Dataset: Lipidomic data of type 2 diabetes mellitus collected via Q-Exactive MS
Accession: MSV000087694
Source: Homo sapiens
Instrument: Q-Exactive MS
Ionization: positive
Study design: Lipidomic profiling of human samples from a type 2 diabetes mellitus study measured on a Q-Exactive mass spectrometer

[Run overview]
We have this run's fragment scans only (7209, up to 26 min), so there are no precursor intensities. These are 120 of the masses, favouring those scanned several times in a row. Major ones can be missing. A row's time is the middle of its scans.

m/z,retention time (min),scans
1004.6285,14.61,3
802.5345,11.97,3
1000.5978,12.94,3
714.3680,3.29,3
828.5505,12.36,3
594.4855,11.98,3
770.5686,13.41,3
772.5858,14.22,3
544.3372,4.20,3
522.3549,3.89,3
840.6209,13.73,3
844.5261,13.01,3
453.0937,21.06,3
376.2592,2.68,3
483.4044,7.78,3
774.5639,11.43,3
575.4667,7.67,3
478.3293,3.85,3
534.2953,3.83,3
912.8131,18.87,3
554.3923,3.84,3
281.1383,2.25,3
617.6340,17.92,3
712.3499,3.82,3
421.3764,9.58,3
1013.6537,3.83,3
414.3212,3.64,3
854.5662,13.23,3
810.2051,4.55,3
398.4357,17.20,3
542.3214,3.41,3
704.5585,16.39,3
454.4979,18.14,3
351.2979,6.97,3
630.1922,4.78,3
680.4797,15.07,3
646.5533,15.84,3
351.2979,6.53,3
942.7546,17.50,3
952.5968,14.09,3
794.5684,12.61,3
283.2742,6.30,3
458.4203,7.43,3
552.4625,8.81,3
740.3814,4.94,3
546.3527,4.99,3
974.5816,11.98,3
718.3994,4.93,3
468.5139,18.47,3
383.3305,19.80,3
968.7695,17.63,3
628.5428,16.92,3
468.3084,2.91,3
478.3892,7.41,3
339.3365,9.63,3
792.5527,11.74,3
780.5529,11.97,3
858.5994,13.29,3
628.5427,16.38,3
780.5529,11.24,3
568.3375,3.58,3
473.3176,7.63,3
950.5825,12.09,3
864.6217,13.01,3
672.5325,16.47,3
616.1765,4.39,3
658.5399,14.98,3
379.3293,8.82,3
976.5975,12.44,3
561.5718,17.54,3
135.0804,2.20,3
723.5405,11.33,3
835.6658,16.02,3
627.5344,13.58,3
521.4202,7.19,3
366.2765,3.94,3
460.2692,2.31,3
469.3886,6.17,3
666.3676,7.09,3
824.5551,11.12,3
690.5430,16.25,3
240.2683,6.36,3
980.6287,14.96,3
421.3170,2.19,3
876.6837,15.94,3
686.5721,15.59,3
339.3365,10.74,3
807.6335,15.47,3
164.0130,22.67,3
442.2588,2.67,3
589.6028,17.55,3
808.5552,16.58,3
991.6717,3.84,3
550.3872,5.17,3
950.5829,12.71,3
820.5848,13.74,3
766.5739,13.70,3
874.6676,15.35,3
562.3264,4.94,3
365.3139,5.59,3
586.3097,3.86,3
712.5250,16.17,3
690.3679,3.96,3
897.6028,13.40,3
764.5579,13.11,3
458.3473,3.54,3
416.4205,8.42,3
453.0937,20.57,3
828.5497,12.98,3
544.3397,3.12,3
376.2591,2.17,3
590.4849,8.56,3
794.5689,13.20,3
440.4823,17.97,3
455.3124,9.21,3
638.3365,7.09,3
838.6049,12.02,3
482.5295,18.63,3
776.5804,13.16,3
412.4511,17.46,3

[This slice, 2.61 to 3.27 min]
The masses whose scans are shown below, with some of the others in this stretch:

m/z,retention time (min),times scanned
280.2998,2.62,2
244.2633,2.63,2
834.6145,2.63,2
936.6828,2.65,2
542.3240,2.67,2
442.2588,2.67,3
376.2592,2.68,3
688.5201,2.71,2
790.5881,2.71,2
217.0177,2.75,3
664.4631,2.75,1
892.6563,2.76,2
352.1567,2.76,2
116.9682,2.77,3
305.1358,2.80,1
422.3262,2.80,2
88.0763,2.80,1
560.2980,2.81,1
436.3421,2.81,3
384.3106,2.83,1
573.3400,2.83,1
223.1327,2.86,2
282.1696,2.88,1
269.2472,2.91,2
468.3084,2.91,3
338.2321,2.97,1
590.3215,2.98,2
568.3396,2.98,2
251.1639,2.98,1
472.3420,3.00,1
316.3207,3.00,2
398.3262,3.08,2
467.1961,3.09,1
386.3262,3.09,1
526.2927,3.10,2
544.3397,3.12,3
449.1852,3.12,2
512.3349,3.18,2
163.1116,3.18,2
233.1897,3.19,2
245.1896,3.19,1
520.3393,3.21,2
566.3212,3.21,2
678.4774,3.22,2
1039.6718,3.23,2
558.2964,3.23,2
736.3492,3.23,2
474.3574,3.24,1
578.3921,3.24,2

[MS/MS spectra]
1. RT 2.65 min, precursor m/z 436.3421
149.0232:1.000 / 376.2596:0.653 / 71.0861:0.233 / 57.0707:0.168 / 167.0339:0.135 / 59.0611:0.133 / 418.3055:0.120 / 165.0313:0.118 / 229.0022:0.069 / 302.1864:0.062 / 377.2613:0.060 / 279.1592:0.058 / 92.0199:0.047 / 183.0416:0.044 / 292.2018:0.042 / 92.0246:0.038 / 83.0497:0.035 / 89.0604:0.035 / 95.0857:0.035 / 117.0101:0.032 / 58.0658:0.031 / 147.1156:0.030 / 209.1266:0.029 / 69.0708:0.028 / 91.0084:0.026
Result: C26H46NO4+; most likely C26H42O4 as [M+NH4]+. No structure assigned. Estimated probability 0.88. Class: Benzene and substituted derivatives.
Assigned peaks:
57.0707 = C4H9+
71.0861 = C5H11+
149.0232 = C8H5O3+
167.0339 = C8H7O4+
279.1592 = C16H23O4+ (C10H23N lost)

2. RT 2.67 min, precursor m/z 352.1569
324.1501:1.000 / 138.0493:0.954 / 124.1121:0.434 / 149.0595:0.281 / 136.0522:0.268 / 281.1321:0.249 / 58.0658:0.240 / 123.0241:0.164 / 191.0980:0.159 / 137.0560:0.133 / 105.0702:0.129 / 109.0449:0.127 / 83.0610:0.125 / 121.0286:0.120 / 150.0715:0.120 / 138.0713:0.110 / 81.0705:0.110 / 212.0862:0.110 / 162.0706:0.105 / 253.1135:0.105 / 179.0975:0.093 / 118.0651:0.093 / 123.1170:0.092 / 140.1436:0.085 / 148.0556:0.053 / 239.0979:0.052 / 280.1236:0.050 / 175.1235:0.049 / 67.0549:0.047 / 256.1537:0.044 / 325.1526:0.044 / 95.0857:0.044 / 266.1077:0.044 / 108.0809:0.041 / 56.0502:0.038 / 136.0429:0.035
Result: Low-mass fragments fit 140.1436 C9H18N+, 124.1121 C8H14N+, 123.1170 C9H15+, 118.0651 C8H8N+, 105.0702 C8H9+, 83.0610 C4H7N2+, 81.0705 C6H9+. Formula: undetermined. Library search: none.

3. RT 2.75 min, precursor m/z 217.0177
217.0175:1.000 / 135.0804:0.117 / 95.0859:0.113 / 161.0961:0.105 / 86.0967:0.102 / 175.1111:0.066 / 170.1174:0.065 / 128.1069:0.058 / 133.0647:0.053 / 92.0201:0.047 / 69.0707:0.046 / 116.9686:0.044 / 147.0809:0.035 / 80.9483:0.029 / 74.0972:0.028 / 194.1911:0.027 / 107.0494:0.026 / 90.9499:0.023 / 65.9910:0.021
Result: Low-mass fragments fit 107.0494 C7H7O+. Formula: undetermined. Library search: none.

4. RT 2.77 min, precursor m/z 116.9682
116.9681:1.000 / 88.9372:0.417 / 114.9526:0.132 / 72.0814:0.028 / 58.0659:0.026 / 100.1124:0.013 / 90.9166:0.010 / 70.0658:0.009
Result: Reads as inorganic or metal-containing ion. Estimated probability 0.80.

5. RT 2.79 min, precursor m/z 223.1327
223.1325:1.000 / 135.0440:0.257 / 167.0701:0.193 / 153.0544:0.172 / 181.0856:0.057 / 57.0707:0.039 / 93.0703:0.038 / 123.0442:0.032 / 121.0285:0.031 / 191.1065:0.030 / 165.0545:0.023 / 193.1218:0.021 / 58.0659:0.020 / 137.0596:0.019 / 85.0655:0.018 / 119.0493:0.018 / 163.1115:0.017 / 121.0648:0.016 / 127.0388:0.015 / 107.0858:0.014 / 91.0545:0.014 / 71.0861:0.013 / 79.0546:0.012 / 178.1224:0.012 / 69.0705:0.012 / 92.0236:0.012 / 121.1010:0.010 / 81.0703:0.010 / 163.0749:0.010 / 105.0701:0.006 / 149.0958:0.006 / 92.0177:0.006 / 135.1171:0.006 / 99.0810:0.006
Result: Composition C13H19O3+; not identified further. Estimated probability 0.99.
Assigned peaks:
57.0707 = C4H9+ (C9H10O3 lost)
69.0705 = C5H9+ (C8H10O3 lost)
71.0861 = C5H11+ (C8H8O3 lost)
79.0546 = C6H7+ (C7H12O3 lost)
85.0655 = C5H9O+ (C8H10O2 lost)
91.0545 = C7H7+ (C6H12O3 lost)
93.0703 = C7H9+ (C6H10O3 lost)
107.0858 = C8H11+ (C5H8O3 lost)
119.0493 = C8H7O+ (C5H12O2 lost)
121.0285 = C7H5O2+ (C6H14O lost)
121.0648 = C8H9O+ (C5H10O2 lost)
121.1010 = C9H13+ (C4H6O3 lost)
123.0442 = C7H7O2+ (C6H12O lost)
127.0388 = C6H7O3+ (C7H12 lost)
135.0440 = C8H7O2+ (C5H12O lost)
137.0596 = C8H9O2+ (C5H10O lost)
153.0544 = C8H9O3+ (C5H10 lost)
163.1115 = C11H15O+ (C2H4O2 lost)
165.0545 = C9H9O3+ (C4H10 lost)
167.0701 = C9H11O3+ (C4H8 lost)
181.0856 = C10H13O3+ (C3H6 lost)
191.1065 = C12H15O2+ (CH4O lost)
223.1325 = C13H19O3+ (precursor)

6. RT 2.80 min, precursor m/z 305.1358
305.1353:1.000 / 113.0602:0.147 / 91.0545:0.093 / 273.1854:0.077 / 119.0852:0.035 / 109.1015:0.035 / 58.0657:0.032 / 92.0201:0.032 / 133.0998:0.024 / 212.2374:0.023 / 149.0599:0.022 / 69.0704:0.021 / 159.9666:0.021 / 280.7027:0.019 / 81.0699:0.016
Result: Ion formula probably C15H22NaO5+. Estimated probability 0.74.
Assigned peaks:
69.0704 = C5H9+
81.0699 = C6H9+
91.0545 = C7H7+
109.1015 = C8H13+ (C7H9NaO5 lost)
113.0602 = C6H9O2+ (C9H13NaO3 lost)
119.0852 = C9H11+ (C6H11NaO5 lost)
149.0599 = C9H9O2+ (C6H13NaO3 lost)
305.1353 = C15H22NaO5+ (precursor)

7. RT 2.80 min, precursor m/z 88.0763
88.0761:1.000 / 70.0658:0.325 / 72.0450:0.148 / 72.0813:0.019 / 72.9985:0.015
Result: C4H10NO+; most likely C4H9NO as [M+H]+. No structure assigned. Estimated probability 0.83.
Assigned peaks:
70.0658 = C4H8N+ (H2O lost)
72.0450 = C3H6NO+ (CH4 lost)
88.0761 = C4H10NO+ (precursor)

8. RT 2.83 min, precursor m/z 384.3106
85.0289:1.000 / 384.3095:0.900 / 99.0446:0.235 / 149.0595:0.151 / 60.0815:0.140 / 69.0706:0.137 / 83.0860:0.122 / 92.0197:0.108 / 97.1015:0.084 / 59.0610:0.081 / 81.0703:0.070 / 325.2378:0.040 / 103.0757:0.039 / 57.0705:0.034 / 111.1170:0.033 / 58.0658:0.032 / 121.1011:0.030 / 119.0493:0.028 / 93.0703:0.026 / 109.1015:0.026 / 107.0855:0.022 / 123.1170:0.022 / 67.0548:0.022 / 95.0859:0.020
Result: Level 3: CAR 15:1 | C22H41NO4 | [M+H]+. The chain is known only by its carbons and double bonds.
Assigned peaks:
60.0815 = C3H10N+
69.0706 = C5H9+
81.0703 = C6H9+
83.0860 = C6H11+
85.0289 = C4H5O2+
97.1015 = C7H13+
99.0446 = C5H7O2+
149.0595 = C9H9O2+
325.2378 = C19H33O4+ (C3H9N lost)
384.3095 = C22H42NO4+ (precursor)

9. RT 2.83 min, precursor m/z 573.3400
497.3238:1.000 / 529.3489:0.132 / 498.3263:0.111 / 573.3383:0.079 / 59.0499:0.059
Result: Ranked ion formulas (unconfirmed): C26H54O11P+, score 0.48. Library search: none.

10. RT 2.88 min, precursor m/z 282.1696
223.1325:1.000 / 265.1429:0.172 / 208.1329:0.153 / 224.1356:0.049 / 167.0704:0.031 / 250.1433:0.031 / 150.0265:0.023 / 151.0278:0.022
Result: Composition C15H24NO4+; not identified further.

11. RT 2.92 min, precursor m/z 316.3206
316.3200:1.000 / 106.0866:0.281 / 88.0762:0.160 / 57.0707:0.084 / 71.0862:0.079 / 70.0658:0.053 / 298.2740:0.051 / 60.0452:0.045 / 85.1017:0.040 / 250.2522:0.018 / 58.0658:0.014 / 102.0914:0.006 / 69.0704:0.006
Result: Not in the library, but it fragments like 2,2'-(Tetradecylimino)diethanol (CCCCCCCCCCCCCCN(CCO)CCO) offset by +14.0157 = +CH2. Likely C19H41NO2, observed as [M+H]+. Most simply one more CH2 (methylated form or homolog), position undetermined. The formula is firmer than the structure.
Assigned peaks:
57.0707 = C4H9+
58.0658 = C3H8N+
60.0452 = C2H6NO+
69.0704 = C5H9+
70.0658 = C4H8N+
71.0862 = C5H11+
85.1017 = C6H13+
88.0762 = C4H10NO+
102.0914 = C5H12NO+
106.0866 = C4H12NO2+
316.3200 = C19H42NO2+ (precursor)

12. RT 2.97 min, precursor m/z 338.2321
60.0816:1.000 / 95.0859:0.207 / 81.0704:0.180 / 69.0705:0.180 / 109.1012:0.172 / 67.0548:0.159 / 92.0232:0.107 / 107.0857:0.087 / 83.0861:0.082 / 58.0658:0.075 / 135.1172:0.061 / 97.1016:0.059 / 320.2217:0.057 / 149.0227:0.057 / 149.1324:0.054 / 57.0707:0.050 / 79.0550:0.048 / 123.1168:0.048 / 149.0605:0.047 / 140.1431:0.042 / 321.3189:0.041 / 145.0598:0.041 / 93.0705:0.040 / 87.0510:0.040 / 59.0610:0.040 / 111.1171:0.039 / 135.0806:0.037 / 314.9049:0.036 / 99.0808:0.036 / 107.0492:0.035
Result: Composition C19H32NO4+; not identified further. Estimated probability 0.97.
Assigned peaks:
57.0707 = C4H9+
67.0548 = C5H7+
69.0705 = C5H9+
79.0550 = C6H7+
81.0704 = C6H9+
83.0861 = C6H11+
93.0705 = C7H9+
95.0859 = C7H11+
97.1016 = C7H13+
107.0857 = C8H11+
109.1012 = C8H13+
123.1168 = C9H15+
135.1172 = C10H15+
149.0605 = C9H9O2+ (C10H23NO2 lost)
149.1324 = C11H17+ (C8H15NO4 lost)

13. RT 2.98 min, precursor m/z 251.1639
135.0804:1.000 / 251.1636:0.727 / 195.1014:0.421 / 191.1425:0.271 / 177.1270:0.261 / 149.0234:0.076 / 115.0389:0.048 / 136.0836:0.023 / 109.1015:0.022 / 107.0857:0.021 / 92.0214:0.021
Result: Composition C15H23O3+; not identified further. Possibly formed in the source. Estimated probability 1.00.
Assigned peaks:
115.0389 = C5H7O3+ (C10H16 lost)
135.0804 = C9H11O+ (C6H12O2 lost)
177.1270 = C12H17O+ (C3H6O2 lost)
195.1014 = C11H15O3+ (C4H8 lost)
251.1636 = C15H23O3+ (precursor)

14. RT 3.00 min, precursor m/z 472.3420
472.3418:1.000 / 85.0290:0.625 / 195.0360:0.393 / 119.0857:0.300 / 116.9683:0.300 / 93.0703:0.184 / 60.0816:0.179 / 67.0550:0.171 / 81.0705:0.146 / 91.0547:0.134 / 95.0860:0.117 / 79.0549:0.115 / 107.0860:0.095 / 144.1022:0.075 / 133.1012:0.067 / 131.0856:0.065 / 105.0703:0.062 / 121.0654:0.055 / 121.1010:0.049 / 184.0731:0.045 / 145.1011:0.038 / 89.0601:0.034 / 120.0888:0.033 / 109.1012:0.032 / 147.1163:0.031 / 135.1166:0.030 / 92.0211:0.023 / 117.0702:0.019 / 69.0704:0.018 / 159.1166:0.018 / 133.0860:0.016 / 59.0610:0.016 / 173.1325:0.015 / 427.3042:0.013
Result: Composition C29H46NO4+; not identified further. Estimated probability 1.00. Class: Fatty Acyls.
Assigned peaks:
60.0816 = C3H10N+
67.0550 = C5H7+
79.0549 = C6H7+
81.0705 = C6H9+
85.0290 = C4H5O2+
91.0547 = C7H7+
93.0703 = C7H9+
95.0860 = C7H11+
105.0703 = C8H9+
107.0860 = C8H11+
109.1012 = C8H13+
119.0857 = C9H11+
121.0654 = C8H9O+
121.1010 = C9H13+
131.0856 = C10H11+
133.1012 = C10H13+
135.1166 = C10H15+
144.1022 = C7H14NO2+
145.1011 = C11H13+
147.1163 = C11H15+
472.3418 = C29H46NO4+ (precursor)

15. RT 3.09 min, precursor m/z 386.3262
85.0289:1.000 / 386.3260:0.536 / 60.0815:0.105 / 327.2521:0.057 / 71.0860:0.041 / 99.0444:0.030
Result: Fragments are those of a acylcarnitine. Mass fits CAR 15:0, C22H43NO4, as [M+H]+.
Assigned peaks:
60.0815 = C3H10N+
71.0860 = C5H11+
85.0289 = C4H5O2+
386.3260 = C22H44NO4+ (precursor)

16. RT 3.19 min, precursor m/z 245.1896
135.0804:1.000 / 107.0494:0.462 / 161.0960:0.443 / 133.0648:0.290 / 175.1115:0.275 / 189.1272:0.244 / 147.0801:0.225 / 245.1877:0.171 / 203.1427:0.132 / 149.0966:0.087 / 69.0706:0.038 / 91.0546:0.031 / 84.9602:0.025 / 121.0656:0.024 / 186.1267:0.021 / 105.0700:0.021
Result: Composition C17H25O+; not identified further. Estimated probability 0.98.
Assigned peaks:
107.0494 = C7H7O+ (C10H18 lost)
133.0648 = C9H9O+ (C8H16 lost)
135.0804 = C9H11O+ (C8H14 lost)
147.0801 = C10H11O+ (C7H14 lost)
149.0966 = C10H13O+ (C7H12 lost)
161.0960 = C11H13O+ (C6H12 lost)
175.1115 = C12H15O+ (C5H10 lost)
189.1272 = C13H17O+ (C4H8 lost)
203.1427 = C14H19O+ (C3H6 lost)

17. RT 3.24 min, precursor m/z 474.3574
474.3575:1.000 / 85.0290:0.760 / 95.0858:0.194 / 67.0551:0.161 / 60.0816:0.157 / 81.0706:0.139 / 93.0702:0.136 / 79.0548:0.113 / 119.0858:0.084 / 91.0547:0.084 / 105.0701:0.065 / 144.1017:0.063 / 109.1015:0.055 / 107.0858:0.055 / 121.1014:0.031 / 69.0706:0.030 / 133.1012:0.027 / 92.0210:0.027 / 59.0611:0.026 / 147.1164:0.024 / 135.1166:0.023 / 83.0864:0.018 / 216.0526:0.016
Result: Composition C29H48NO4+; not identified further. Estimated probability 1.00. Class: Fatty Acyls.
Assigned peaks:
60.0816 = C3H10N+
67.0551 = C5H7+
79.0548 = C6H7+
81.0706 = C6H9+
85.0290 = C4H5O2+
91.0547 = C7H7+
93.0702 = C7H9+
95.0858 = C7H11+
105.0701 = C8H9+
107.0858 = C8H11+
109.1015 = C8H13+
119.0858 = C9H11+
121.1014 = C9H13+
144.1017 = C7H14NO2+
474.3575 = C29H48NO4+ (precursor)

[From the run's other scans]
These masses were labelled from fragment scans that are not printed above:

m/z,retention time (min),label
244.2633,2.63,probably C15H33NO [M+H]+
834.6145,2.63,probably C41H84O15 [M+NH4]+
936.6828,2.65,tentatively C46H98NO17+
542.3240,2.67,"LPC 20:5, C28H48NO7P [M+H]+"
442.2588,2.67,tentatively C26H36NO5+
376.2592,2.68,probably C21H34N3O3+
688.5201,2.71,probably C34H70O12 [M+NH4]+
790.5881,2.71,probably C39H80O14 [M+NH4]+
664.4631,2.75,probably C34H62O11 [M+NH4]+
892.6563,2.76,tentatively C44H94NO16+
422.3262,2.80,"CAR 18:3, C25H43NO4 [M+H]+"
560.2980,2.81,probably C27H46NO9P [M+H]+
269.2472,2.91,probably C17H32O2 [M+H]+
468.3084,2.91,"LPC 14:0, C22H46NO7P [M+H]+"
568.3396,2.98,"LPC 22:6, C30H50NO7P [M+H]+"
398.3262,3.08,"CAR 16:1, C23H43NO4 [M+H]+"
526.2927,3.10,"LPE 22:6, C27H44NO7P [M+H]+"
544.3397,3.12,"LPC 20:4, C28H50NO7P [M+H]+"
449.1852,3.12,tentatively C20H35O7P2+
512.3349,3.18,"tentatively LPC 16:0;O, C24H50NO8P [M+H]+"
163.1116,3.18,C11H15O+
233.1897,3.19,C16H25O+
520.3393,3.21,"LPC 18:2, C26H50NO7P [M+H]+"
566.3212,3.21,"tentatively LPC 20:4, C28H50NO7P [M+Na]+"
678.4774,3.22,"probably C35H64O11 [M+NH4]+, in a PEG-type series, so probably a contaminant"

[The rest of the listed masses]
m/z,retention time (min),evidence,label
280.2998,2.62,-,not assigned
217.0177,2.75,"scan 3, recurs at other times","not assigned (perhaps background, or a peak's tail)"
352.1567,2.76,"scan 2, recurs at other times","not assigned (perhaps background, or a peak's tail)"
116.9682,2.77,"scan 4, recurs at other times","probably an inorganic or metal-containing ion (perhaps background, or a peak's tail)"
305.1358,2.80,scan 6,tentatively C15H22NaO5+
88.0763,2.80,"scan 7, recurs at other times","probably C4H9NO [M+H]+ (perhaps background, or a peak's tail)"
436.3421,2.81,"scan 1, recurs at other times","probably C26H42O4 [M+NH4]+ (perhaps background, or a peak's tail)"
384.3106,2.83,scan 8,"CAR 15:1, C22H41NO4 [M+H]+"
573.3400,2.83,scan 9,not assigned
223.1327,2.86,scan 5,C13H19O3+
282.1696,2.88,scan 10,probably C15H24NO4+
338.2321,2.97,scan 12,C19H32NO4+
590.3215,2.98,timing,probably [M+Na]+ of the molecule that gives 568.3396 (LPC 22:6)
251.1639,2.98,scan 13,C15H23O3+
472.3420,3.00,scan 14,C29H46NO4+
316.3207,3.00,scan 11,probably C19H41NO2 [M+H]+
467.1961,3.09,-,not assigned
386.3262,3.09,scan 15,"CAR 15:0, C22H43NO4 [M+H]+"
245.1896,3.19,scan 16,C17H25O+
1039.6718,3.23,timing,probably [2M+H]+ of the molecule that gives 520.3393 (LPC 18:2)
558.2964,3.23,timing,probably [M+K]+ of the molecule that gives 520.3393 (LPC 18:2)
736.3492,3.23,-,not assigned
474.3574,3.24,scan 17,C29H48NO4+
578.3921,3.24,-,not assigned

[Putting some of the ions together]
- At 2.98 min, 2 masses probably come from one molecule, LPC 22:6 (C30H50NO7P): 568.3396 [M+H]+ and 590.3215 [M+Na]+.
- At 3.21 min, 3 masses probably come from one molecule, LPC 18:2 (C26H50NO7P): 520.3393 [M+H]+, 558.2964 [M+K]+ and 1039.6718 [2M+H]+.